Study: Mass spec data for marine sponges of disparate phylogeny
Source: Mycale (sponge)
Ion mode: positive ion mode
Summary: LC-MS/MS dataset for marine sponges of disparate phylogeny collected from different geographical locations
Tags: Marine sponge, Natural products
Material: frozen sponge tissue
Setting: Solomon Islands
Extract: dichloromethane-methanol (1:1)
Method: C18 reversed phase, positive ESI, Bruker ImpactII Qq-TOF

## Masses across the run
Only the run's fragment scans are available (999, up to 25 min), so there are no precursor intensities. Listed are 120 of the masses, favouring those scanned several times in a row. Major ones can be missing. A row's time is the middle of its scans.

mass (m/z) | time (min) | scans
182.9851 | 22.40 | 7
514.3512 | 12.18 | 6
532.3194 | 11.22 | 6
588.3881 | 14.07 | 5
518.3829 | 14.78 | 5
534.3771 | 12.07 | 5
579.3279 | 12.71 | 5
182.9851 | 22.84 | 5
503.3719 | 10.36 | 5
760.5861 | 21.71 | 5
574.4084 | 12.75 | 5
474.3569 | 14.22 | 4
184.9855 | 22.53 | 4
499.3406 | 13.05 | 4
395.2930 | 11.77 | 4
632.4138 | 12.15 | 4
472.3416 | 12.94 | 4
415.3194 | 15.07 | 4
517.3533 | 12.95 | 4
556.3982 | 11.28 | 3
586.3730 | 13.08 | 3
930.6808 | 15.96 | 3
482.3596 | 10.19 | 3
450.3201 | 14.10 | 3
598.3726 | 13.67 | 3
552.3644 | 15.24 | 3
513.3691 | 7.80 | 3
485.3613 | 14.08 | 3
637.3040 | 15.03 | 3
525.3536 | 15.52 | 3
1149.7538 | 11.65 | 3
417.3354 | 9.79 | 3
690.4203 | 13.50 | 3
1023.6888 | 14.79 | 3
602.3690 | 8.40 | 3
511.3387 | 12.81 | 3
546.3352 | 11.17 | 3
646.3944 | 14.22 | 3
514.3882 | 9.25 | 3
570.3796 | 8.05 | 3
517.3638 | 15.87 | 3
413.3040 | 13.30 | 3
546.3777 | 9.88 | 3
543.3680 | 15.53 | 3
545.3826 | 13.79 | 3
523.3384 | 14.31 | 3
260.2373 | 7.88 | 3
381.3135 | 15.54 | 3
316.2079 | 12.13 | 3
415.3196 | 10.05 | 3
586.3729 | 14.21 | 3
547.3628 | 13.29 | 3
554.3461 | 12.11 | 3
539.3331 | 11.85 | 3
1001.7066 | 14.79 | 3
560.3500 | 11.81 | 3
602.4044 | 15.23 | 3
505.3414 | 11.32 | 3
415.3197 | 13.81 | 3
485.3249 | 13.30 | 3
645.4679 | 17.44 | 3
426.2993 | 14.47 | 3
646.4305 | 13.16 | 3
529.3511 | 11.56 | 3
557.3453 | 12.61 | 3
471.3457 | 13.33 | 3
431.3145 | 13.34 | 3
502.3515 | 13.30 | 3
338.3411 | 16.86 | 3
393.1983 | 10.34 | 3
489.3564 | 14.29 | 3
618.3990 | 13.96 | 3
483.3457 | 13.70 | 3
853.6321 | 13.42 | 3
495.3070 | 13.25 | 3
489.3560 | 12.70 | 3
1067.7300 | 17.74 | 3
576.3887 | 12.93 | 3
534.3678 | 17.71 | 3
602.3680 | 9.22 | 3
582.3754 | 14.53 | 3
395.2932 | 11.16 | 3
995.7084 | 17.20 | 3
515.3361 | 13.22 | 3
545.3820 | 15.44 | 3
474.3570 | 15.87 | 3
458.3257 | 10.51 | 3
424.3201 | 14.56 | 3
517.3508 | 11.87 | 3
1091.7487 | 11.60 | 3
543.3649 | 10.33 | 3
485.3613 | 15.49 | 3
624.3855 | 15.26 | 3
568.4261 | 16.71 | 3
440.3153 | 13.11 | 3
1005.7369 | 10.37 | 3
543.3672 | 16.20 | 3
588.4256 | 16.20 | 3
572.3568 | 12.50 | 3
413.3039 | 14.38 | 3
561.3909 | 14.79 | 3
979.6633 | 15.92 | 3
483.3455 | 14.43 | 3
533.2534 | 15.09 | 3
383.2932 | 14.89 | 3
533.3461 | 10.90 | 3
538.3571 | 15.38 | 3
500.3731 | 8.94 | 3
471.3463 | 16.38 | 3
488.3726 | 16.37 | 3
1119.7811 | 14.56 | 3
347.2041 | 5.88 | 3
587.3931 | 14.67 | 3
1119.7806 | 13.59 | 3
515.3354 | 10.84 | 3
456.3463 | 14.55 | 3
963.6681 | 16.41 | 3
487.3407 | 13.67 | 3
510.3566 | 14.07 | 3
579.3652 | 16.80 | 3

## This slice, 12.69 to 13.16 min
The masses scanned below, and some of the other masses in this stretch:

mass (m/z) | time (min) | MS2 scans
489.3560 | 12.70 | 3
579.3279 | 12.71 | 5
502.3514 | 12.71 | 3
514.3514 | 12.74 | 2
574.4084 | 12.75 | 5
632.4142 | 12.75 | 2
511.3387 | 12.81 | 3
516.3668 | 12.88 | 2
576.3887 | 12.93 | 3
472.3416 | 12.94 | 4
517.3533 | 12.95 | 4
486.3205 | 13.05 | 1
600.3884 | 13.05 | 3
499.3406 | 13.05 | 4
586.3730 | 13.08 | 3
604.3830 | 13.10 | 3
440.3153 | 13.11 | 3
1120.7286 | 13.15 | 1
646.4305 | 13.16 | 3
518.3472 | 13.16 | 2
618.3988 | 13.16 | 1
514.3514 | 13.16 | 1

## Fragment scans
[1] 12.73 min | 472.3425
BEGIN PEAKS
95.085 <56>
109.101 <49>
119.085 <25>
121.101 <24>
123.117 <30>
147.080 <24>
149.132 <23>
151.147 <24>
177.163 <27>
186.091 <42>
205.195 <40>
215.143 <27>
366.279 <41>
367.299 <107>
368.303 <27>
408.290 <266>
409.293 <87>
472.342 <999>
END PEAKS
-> Composition C29H46NO4+; not identified further.
Peaks: 472.342: C29H46NO4+ (precursor) | 408.290: C27H38NO2+ | 367.299: C26H39O+ | 366.279: C25H36NO+ | 215.143: C15H19O+ | 186.091: C12H12NO+ | 177.163: C13H21+ | 149.132: C11H17+ | 147.080: C10H11O+ | 119.085: C9H11+ | 109.101: C8H13+ | 95.085: C7H11+

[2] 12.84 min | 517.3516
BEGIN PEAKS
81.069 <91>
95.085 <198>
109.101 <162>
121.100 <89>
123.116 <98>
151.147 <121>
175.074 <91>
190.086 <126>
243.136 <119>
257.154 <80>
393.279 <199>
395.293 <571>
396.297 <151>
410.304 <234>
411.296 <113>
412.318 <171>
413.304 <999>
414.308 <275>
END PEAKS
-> Ion C31H49O6+, likely [M+H]+ of C31H48O6; structure open.
Peaks: 413.304: C27H41O3+ | 395.293: C27H39O2+ | 257.154: C17H21O2+ | 243.136: C16H19O2+ | 175.074: C11H11O2+ | 109.101: C8H13+ | 95.085: C7H11+ | 81.069: C6H9+

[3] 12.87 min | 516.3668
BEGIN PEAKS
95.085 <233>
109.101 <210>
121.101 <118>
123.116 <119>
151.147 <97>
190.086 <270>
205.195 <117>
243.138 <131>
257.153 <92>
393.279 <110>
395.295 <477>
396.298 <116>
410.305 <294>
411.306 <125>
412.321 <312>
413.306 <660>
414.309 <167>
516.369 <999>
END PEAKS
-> Tentative composition C31H50NO5+. Another ion of the same compound would help confirm this.
Peaks: 516.369: C31H50NO5+ (precursor) | 413.306: C27H41O3+ | 412.321: C27H42NO2+ | 410.305: C27H40NO2+ | 395.295: C27H39O2+ | 257.153: C17H21O2+ | 243.138: C16H19O2+ | 190.086: C11H12NO2+ | 109.101: C8H13+ | 95.085: C7H11+

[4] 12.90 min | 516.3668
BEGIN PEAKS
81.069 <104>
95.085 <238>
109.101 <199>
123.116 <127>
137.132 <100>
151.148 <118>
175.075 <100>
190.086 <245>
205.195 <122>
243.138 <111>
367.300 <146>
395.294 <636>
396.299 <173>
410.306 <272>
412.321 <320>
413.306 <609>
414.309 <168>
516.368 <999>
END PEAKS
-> Tentative composition C31H50NO5+. Another ion of the same compound would help confirm this.
Peaks: 516.368: C31H50NO5+ (precursor) | 413.306: C27H41O3+ | 412.321: C27H42NO2+ | 410.306: C27H40NO2+ | 395.294: C27H39O2+ | 367.300: C26H39O+ | 243.138: C16H19O2+ | 190.086: C11H12NO2+ | 175.075: C11H11O2+ | 109.101: C8H13+ | 95.085: C7H11+ | 81.069: C6H9+

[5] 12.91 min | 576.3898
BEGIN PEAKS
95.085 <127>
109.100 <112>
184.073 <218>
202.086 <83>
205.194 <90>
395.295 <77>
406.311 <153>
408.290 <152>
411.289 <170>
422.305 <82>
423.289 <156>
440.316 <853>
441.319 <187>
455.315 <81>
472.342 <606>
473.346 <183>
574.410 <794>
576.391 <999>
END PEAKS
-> By mass alone: 95.085 C7H11+.

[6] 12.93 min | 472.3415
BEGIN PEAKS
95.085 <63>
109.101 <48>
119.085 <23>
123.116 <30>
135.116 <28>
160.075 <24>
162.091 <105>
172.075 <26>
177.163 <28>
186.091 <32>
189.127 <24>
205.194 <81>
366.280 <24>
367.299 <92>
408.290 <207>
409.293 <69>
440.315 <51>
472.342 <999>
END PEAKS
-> Composition C29H46NO4+; not identified further.
Peaks: 472.342: C29H46NO4+ (precursor) | 440.315: C28H42NO3+ (loss of CH4O) | 408.290: C27H38NO2+ | 367.299: C26H39O+ | 366.280: C25H36NO+ | 189.127: C13H17O+ | 186.091: C12H12NO+ | 177.163: C13H21+ | 172.075: C11H10NO+ | 162.091: C10H12NO+ | 160.075: C10H10NO+ | 119.085: C9H11+ | 109.101: C8H13+ | 95.085: C7H11+

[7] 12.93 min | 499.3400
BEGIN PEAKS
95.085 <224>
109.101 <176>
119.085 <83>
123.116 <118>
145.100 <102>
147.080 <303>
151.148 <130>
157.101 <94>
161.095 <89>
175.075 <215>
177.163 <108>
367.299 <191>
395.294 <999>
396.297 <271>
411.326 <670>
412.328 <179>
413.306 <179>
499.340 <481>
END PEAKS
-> Ion C31H47O5+, likely [M+H]+ of C31H46O5; structure open.
Peaks: 499.340: C31H47O5+ (precursor) | 413.306: C27H41O3+ (loss of C4H6O2) | 411.326: C28H43O2+ (loss of C3H4O3) | 395.294: C27H39O2+ | 367.299: C26H39O+ | 177.163: C13H21+ | 175.075: C11H11O2+ | 161.095: C11H13O+ | 157.101: C12H13+ | 147.080: C10H11O+ | 145.100: C11H13+ | 119.085: C9H11+ | 109.101: C8H13+ | 95.085: C7H11+

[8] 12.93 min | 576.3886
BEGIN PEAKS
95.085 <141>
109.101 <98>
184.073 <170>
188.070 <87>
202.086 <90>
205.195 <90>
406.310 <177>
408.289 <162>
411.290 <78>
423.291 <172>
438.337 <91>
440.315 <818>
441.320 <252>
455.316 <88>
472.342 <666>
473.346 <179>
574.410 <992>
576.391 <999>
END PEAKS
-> By mass alone: 109.101 C8H13+.

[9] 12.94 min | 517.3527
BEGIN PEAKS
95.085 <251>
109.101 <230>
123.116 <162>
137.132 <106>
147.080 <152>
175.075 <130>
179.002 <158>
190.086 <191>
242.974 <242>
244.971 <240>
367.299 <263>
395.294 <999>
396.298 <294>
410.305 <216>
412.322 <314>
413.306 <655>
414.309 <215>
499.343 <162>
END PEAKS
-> Ion C31H49O6+, likely [M+H]+ of C31H48O6; structure open.
Peaks: 499.343: C31H47O5+ (loss of H2O) | 413.306: C27H41O3+ | 395.294: C27H39O2+ | 367.299: C26H39O+ | 175.075: C11H11O2+ | 147.080: C10H11O+ | 109.101: C8H13+ | 95.085: C7H11+

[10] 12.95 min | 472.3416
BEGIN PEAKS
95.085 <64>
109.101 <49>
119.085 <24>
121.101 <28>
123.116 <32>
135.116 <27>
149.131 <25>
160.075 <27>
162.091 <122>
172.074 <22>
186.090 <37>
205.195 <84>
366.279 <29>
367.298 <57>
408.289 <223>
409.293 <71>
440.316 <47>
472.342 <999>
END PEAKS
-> Composition C29H46NO4+; not identified further.
Peaks: 472.342: C29H46NO4+ (precursor) | 440.316: C28H42NO3+ (loss of CH4O) | 408.289: C27H38NO2+ | 367.298: C26H39O+ | 366.279: C25H36NO+ | 186.090: C12H12NO+ | 172.074: C11H10NO+ | 162.091: C10H12NO+ | 160.075: C10H10NO+ | 149.131: C11H17+ | 119.085: C9H11+ | 109.101: C8H13+ | 95.085: C7H11+

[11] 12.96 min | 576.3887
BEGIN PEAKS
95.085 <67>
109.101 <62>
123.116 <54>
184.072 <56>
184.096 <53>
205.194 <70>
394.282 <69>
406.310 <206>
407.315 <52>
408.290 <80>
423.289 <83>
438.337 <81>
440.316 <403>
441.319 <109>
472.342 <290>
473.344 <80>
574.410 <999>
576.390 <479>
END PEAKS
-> By mass alone: 109.101 C8H13+, 95.085 C7H11+.

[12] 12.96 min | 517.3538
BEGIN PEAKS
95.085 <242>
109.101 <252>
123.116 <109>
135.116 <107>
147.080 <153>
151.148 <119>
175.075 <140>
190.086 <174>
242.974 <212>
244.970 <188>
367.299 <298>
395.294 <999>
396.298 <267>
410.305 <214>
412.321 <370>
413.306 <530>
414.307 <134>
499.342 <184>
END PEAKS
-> Ion C31H49O6+, likely [M+H]+ of C31H48O6; structure open.
Peaks: 499.342: C31H47O5+ (loss of H2O) | 413.306: C27H41O3+ | 395.294: C27H39O2+ | 367.299: C26H39O+ | 175.075: C11H11O2+ | 147.080: C10H11O+ | 109.101: C8H13+ | 95.085: C7H11+

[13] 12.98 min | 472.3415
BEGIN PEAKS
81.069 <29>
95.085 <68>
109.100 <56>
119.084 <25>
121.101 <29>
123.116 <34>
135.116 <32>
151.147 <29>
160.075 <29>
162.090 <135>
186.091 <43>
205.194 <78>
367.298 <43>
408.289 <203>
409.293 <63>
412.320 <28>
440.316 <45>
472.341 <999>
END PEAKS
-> Composition C29H46NO4+; not identified further.
Peaks: 472.341: C29H46NO4+ (precursor) | 440.316: C28H42NO3+ (loss of CH4O) | 412.320: C27H42NO2+ (loss of C2H4O2) | 408.289: C27H38NO2+ | 367.298: C26H39O+ | 186.091: C12H12NO+ | 162.090: C10H12NO+ | 160.075: C10H10NO+ | 119.084: C9H11+ | 109.100: C8H13+ | 95.085: C7H11+ | 81.069: C6H9+

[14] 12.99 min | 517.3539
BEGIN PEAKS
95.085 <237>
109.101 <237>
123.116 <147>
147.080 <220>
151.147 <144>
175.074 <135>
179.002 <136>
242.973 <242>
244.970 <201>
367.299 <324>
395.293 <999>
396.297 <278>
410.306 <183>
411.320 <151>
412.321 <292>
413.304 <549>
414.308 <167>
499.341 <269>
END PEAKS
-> Ion C31H49O6+, likely [M+H]+ of C31H48O6; structure open.
Peaks: 499.341: C31H47O5+ (loss of H2O) | 413.304: C27H41O3+ | 395.293: C27H39O2+ | 367.299: C26H39O+ | 175.074: C11H11O2+ | 147.080: C10H11O+ | 109.101: C8H13+ | 95.085: C7H11+

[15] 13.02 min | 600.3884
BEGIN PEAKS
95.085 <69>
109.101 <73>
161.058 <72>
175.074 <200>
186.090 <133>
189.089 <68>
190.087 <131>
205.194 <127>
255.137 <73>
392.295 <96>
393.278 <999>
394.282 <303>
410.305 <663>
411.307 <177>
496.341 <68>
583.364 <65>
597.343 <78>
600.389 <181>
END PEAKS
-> Candidate ion formulas, none certain: C35H54NO7+, score 0.65. If C35H54NO7+: peaks explained: 583.364 C35H51O7+, 496.341 C31H46NO4+, 410.305 C27H40NO2+, 393.278 C27H37O2+, 392.295 C27H38NO+, 255.137 C17H19O2+, 190.087 C11H12NO2+, 189.089 C12H13O2+, 186.090 C12H12NO+, 175.074 C11H11O2+, 161.058 C10H9O2+, 109.101 C8H13+, 95.085 C7H11+.

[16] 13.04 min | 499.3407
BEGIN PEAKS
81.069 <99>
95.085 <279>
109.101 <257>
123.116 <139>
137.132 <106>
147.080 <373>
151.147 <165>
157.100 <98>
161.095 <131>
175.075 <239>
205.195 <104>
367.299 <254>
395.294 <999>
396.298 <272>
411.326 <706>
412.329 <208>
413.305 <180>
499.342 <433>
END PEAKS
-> Ion C31H47O5+, likely [M+H]+ of C31H46O5; structure open.
Peaks: 499.342: C31H47O5+ (precursor) | 413.305: C27H41O3+ (loss of C4H6O2) | 411.326: C28H43O2+ (loss of C3H4O3) | 395.294: C27H39O2+ | 367.299: C26H39O+ | 175.075: C11H11O2+ | 161.095: C11H13O+ | 157.100: C12H13+ | 147.080: C10H11O+ | 109.101: C8H13+ | 95.085: C7H11+ | 81.069: C6H9+

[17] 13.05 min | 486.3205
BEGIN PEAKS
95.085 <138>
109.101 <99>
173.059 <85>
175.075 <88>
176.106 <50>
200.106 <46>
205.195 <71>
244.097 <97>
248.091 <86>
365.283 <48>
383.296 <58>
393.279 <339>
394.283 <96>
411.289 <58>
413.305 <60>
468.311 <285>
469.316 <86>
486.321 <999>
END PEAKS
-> Composition C29H44NO5+; not identified further. Likely class: Steroids and steroid derivatives.
Peaks: 486.321: C29H44NO5+ (precursor) | 468.311: C29H42NO4+ (loss of H2O) | 413.305: C27H41O3+ (loss of C2H3NO2) | 411.289: C27H39O3+ (loss of C2H5NO2) | 393.279: C27H37O2+ (loss of C2H7NO3) | 383.296: C26H39O2+ | 365.283: C26H37O+ | 248.091: C13H14NO4+ | 244.097: C14H14NO3+ | 200.106: C13H14NO+ | 176.106: C11H14NO+ | 175.075: C11H11O2+ | 173.059: C11H9O2+ | 109.101: C8H13+ | 95.085: C7H11+

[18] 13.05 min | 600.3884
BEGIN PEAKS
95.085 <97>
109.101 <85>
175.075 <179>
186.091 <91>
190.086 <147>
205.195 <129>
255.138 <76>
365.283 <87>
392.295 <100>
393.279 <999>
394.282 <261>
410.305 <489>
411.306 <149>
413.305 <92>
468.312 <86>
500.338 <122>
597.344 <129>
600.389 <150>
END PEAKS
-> By mass alone: 109.101 C8H13+, 95.085 C7H11+. Candidate ion formulas, none certain: C35H54NO7+, score 0.36.

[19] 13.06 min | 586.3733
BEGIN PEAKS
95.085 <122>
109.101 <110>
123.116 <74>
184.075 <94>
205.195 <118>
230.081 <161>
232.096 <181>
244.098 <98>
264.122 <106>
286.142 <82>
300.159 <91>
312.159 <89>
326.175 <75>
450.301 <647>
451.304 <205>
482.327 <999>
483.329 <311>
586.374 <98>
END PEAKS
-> Composition C34H52NO7+; not identified further. Another ion of the same compound would help confirm this.
Peaks: 586.374: C34H52NO7+ (precursor) | 482.327: C30H44NO4+ | 450.301: C29H40NO3+ | 326.175: C20H24NO3+ | 312.159: C19H22NO3+ | 300.159: C18H22NO3+ | 286.142: C17H20NO3+ | 264.122: C14H18NO4+ | 244.098: C14H14NO3+ | 232.096: C13H14NO3+ | 230.081: C13H12NO3+ | 184.075: C12H10NO+ | 109.101: C8H13+ | 95.085: C7H11+

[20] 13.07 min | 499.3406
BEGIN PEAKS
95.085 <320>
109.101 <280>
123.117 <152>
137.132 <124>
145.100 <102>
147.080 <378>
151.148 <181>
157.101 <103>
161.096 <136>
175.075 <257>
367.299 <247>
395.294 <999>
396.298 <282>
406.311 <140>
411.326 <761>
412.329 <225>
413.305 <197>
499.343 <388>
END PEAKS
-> Ion C31H47O5+, likely [M+H]+ of C31H46O5; structure open.
Peaks: 499.343: C31H47O5+ (precursor) | 413.305: C27H41O3+ (loss of C4H6O2) | 411.326: C28H43O2+ (loss of C3H4O3) | 395.294: C27H39O2+ | 367.299: C26H39O+ | 175.075: C11H11O2+ | 161.096: C11H13O+ | 157.101: C12H13+ | 147.080: C10H11O+ | 145.100: C11H13+ | 109.101: C8H13+ | 95.085: C7H11+

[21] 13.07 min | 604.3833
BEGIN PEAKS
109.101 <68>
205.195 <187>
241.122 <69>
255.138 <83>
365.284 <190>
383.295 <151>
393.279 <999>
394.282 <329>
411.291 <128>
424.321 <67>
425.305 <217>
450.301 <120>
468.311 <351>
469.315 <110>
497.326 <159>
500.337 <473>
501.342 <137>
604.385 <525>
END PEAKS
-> Ion C34H54NO8+, likely [M+H]+ of C34H53NO8; structure open.
Peaks: 604.385: C34H54NO8+ (precursor) | 500.337: C30H46NO5+ | 497.326: C31H45O5+ | 468.311: C29H42NO4+ | 425.305: C28H41O3+ | 424.321: C28H42NO2+ | 411.291: C27H39O3+ | 393.279: C27H37O2+ | 383.295: C26H39O2+ | 365.284: C26H37O+ | 255.138: C17H19O2+ | 241.122: C16H17O2+ | 109.101: C8H13+

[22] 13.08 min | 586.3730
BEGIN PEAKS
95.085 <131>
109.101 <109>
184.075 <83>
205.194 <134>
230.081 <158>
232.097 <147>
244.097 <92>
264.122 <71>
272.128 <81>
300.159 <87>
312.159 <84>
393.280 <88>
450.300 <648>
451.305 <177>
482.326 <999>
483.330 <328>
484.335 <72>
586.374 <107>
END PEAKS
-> Composition C34H52NO7+; not identified further. Another ion of the same compound would help confirm this.
Peaks: 586.374: C34H52NO7+ (precursor) | 482.326: C30H44NO4+ | 450.300: C29H40NO3+ | 393.280: C27H37O2+ | 312.159: C19H22NO3+ | 300.159: C18H22NO3+ | 272.128: C16H18NO3+ | 264.122: C14H18NO4+ | 244.097: C14H14NO3+ | 232.097: C13H14NO3+ | 230.081: C13H12NO3+ | 184.075: C12H10NO+ | 109.101: C8H13+ | 95.085: C7H11+

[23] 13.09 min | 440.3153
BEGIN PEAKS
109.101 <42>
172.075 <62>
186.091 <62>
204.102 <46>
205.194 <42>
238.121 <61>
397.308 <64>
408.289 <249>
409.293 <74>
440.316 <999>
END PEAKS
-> Ion C28H42NO3+, likely [M+H]+ of C28H41NO3; structure open.
Peaks: 440.316: C28H42NO3+ (precursor) | 408.289: C27H38NO2+ (loss of CH4O) | 397.308: C27H41O2+ (loss of HNCO) | 238.121: C16H16NO+ | 204.102: C12H14NO2+ | 186.091: C12H12NO+ | 172.075: C11H10NO+ | 109.101: C8H13+

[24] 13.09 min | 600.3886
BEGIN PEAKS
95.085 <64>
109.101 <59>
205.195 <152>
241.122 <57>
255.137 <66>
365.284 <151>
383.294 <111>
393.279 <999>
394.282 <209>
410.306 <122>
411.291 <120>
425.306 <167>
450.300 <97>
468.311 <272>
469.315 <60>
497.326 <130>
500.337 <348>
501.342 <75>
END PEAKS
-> Tentative composition C35H54NO7+. Another ion of the same compound would help confirm this.
Peaks: 500.337: C30H46NO5+ | 497.326: C31H45O5+ | 468.311: C29H42NO4+ | 450.300: C29H40NO3+ | 425.306: C28H41O3+ | 411.291: C27H39O3+ | 410.306: C27H40NO2+ | 393.279: C27H37O2+ | 383.294: C26H39O2+ | 365.284: C26H37O+ | 255.137: C17H19O2+ | 241.122: C16H17O2+ | 109.101: C8H13+ | 95.085: C7H11+

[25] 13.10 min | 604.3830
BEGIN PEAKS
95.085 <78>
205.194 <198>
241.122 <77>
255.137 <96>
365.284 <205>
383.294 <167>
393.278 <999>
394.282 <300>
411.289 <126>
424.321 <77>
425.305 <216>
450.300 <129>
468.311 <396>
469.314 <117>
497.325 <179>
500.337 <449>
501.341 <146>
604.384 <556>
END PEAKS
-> Ion C34H54NO8+, likely [M+H]+ of C34H53NO8; structure open.
Peaks: 604.384: C34H54NO8+ (precursor) | 500.337: C30H46NO5+ | 497.325: C31H45O5+ | 468.311: C29H42NO4+ | 425.305: C28H41O3+ | 424.321: C28H42NO2+ | 411.289: C27H39O3+ | 393.278: C27H37O2+ | 383.294: C26H39O2+ | 365.284: C26H37O+ | 255.137: C17H19O2+ | 241.122: C16H17O2+ | 95.085: C7H11+

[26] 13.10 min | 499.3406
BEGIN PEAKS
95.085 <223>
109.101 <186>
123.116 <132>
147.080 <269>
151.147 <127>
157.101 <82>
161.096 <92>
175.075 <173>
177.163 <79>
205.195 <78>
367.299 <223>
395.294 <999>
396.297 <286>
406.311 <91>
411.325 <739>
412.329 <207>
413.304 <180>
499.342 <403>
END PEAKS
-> Ion C31H47O5+, likely [M+H]+ of C31H46O5; structure open.
Peaks: 499.342: C31H47O5+ (precursor) | 413.304: C27H41O3+ (loss of C4H6O2) | 411.325: C28H43O2+ (loss of C3H4O3) | 395.294: C27H39O2+ | 367.299: C26H39O+ | 177.163: C13H21+ | 175.075: C11H11O2+ | 161.096: C11H13O+ | 157.101: C12H13+ | 147.080: C10H11O+ | 109.101: C8H13+ | 95.085: C7H11+

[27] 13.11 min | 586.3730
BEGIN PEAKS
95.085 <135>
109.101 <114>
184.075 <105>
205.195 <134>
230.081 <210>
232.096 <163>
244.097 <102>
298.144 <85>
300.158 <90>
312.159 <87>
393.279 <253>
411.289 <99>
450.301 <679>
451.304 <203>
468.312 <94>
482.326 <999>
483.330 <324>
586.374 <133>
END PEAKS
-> Composition C34H52NO7+; not identified further. Another ion of the same compound would help confirm this.
Peaks: 586.374: C34H52NO7+ (precursor) | 482.326: C30H44NO4+ | 468.312: C29H42NO4+ | 450.301: C29H40NO3+ | 411.289: C27H39O3+ | 393.279: C27H37O2+ | 312.159: C19H22NO3+ | 300.158: C18H22NO3+ | 298.144: C18H20NO3+ | 244.097: C14H14NO3+ | 232.096: C13H14NO3+ | 230.081: C13H12NO3+ | 184.075: C12H10NO+ | 109.101: C8H13+ | 95.085: C7H11+

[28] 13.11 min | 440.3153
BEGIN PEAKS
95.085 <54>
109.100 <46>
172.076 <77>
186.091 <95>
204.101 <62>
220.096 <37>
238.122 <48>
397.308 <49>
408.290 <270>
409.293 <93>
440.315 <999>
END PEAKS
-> Ion C28H42NO3+, likely [M+H]+ of C28H41NO3; structure open.
Peaks: 440.315: C28H42NO3+ (precursor) | 408.290: C27H38NO2+ (loss of CH4O) | 397.308: C27H41O2+ (loss of HNCO) | 238.122: C16H16NO+ | 220.096: C12H14NO3+ | 204.101: C12H14NO2+ | 186.091: C12H12NO+ | 172.076: C11H10NO+ | 109.100: C8H13+ | 95.085: C7H11+

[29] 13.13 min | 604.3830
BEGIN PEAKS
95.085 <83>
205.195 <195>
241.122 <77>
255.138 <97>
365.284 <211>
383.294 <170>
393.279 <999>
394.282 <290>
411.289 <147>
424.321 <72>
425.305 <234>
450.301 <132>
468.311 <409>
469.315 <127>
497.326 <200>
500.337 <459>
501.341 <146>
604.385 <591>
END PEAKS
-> Ion C34H54NO8+, likely [M+H]+ of C34H53NO8; structure open.
Peaks: 604.385: C34H54NO8+ (precursor) | 500.337: C30H46NO5+ | 497.326: C31H45O5+ | 468.311: C29H42NO4+ | 425.305: C28H41O3+ | 424.321: C28H42NO2+ | 411.289: C27H39O3+ | 393.279: C27H37O2+ | 383.294: C26H39O2+ | 365.284: C26H37O+ | 255.138: C17H19O2+ | 241.122: C16H17O2+ | 95.085: C7H11+

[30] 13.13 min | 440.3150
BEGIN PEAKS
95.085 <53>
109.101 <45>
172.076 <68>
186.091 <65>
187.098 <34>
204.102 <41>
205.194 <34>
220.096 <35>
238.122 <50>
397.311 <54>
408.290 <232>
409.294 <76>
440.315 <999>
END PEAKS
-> Ion C28H42NO3+, likely [M+H]+ of C28H41NO3; structure open.
Peaks: 440.315: C28H42NO3+ (precursor) | 408.290: C27H38NO2+ (loss of CH4O) | 397.311: C27H41O2+ (loss of HNCO) | 238.122: C16H16NO+ | 220.096: C12H14NO3+ | 204.102: C12H14NO2+ | 186.091: C12H12NO+ | 172.076: C11H10NO+ | 109.101: C8H13+ | 95.085: C7H11+

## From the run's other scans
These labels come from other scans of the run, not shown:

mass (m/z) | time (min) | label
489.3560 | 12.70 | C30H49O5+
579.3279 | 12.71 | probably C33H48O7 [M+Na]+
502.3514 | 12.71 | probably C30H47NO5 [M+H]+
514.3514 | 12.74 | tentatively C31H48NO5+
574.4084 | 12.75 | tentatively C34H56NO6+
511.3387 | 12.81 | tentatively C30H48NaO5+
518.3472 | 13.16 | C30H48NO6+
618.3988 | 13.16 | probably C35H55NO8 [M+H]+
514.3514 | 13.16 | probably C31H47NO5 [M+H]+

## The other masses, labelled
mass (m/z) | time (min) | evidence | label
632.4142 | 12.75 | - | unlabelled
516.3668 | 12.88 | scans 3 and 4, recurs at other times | tentatively C31H50NO5+ (perhaps background, or a peak's tail)
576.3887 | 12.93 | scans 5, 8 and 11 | unlabelled
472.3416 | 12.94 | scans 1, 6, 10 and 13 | C29H46NO4+
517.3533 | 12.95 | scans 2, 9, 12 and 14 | probably C31H48O6 [M+H]+
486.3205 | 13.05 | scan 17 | C29H44NO5+
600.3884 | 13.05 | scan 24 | tentatively C35H54NO7+
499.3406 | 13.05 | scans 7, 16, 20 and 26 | probably C31H46O5 [M+H]+
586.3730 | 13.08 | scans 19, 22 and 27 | probably C34H52NO7+
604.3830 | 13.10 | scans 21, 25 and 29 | probably C34H53NO8 [M+H]+
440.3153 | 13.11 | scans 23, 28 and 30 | probably C28H41NO3 [M+H]+
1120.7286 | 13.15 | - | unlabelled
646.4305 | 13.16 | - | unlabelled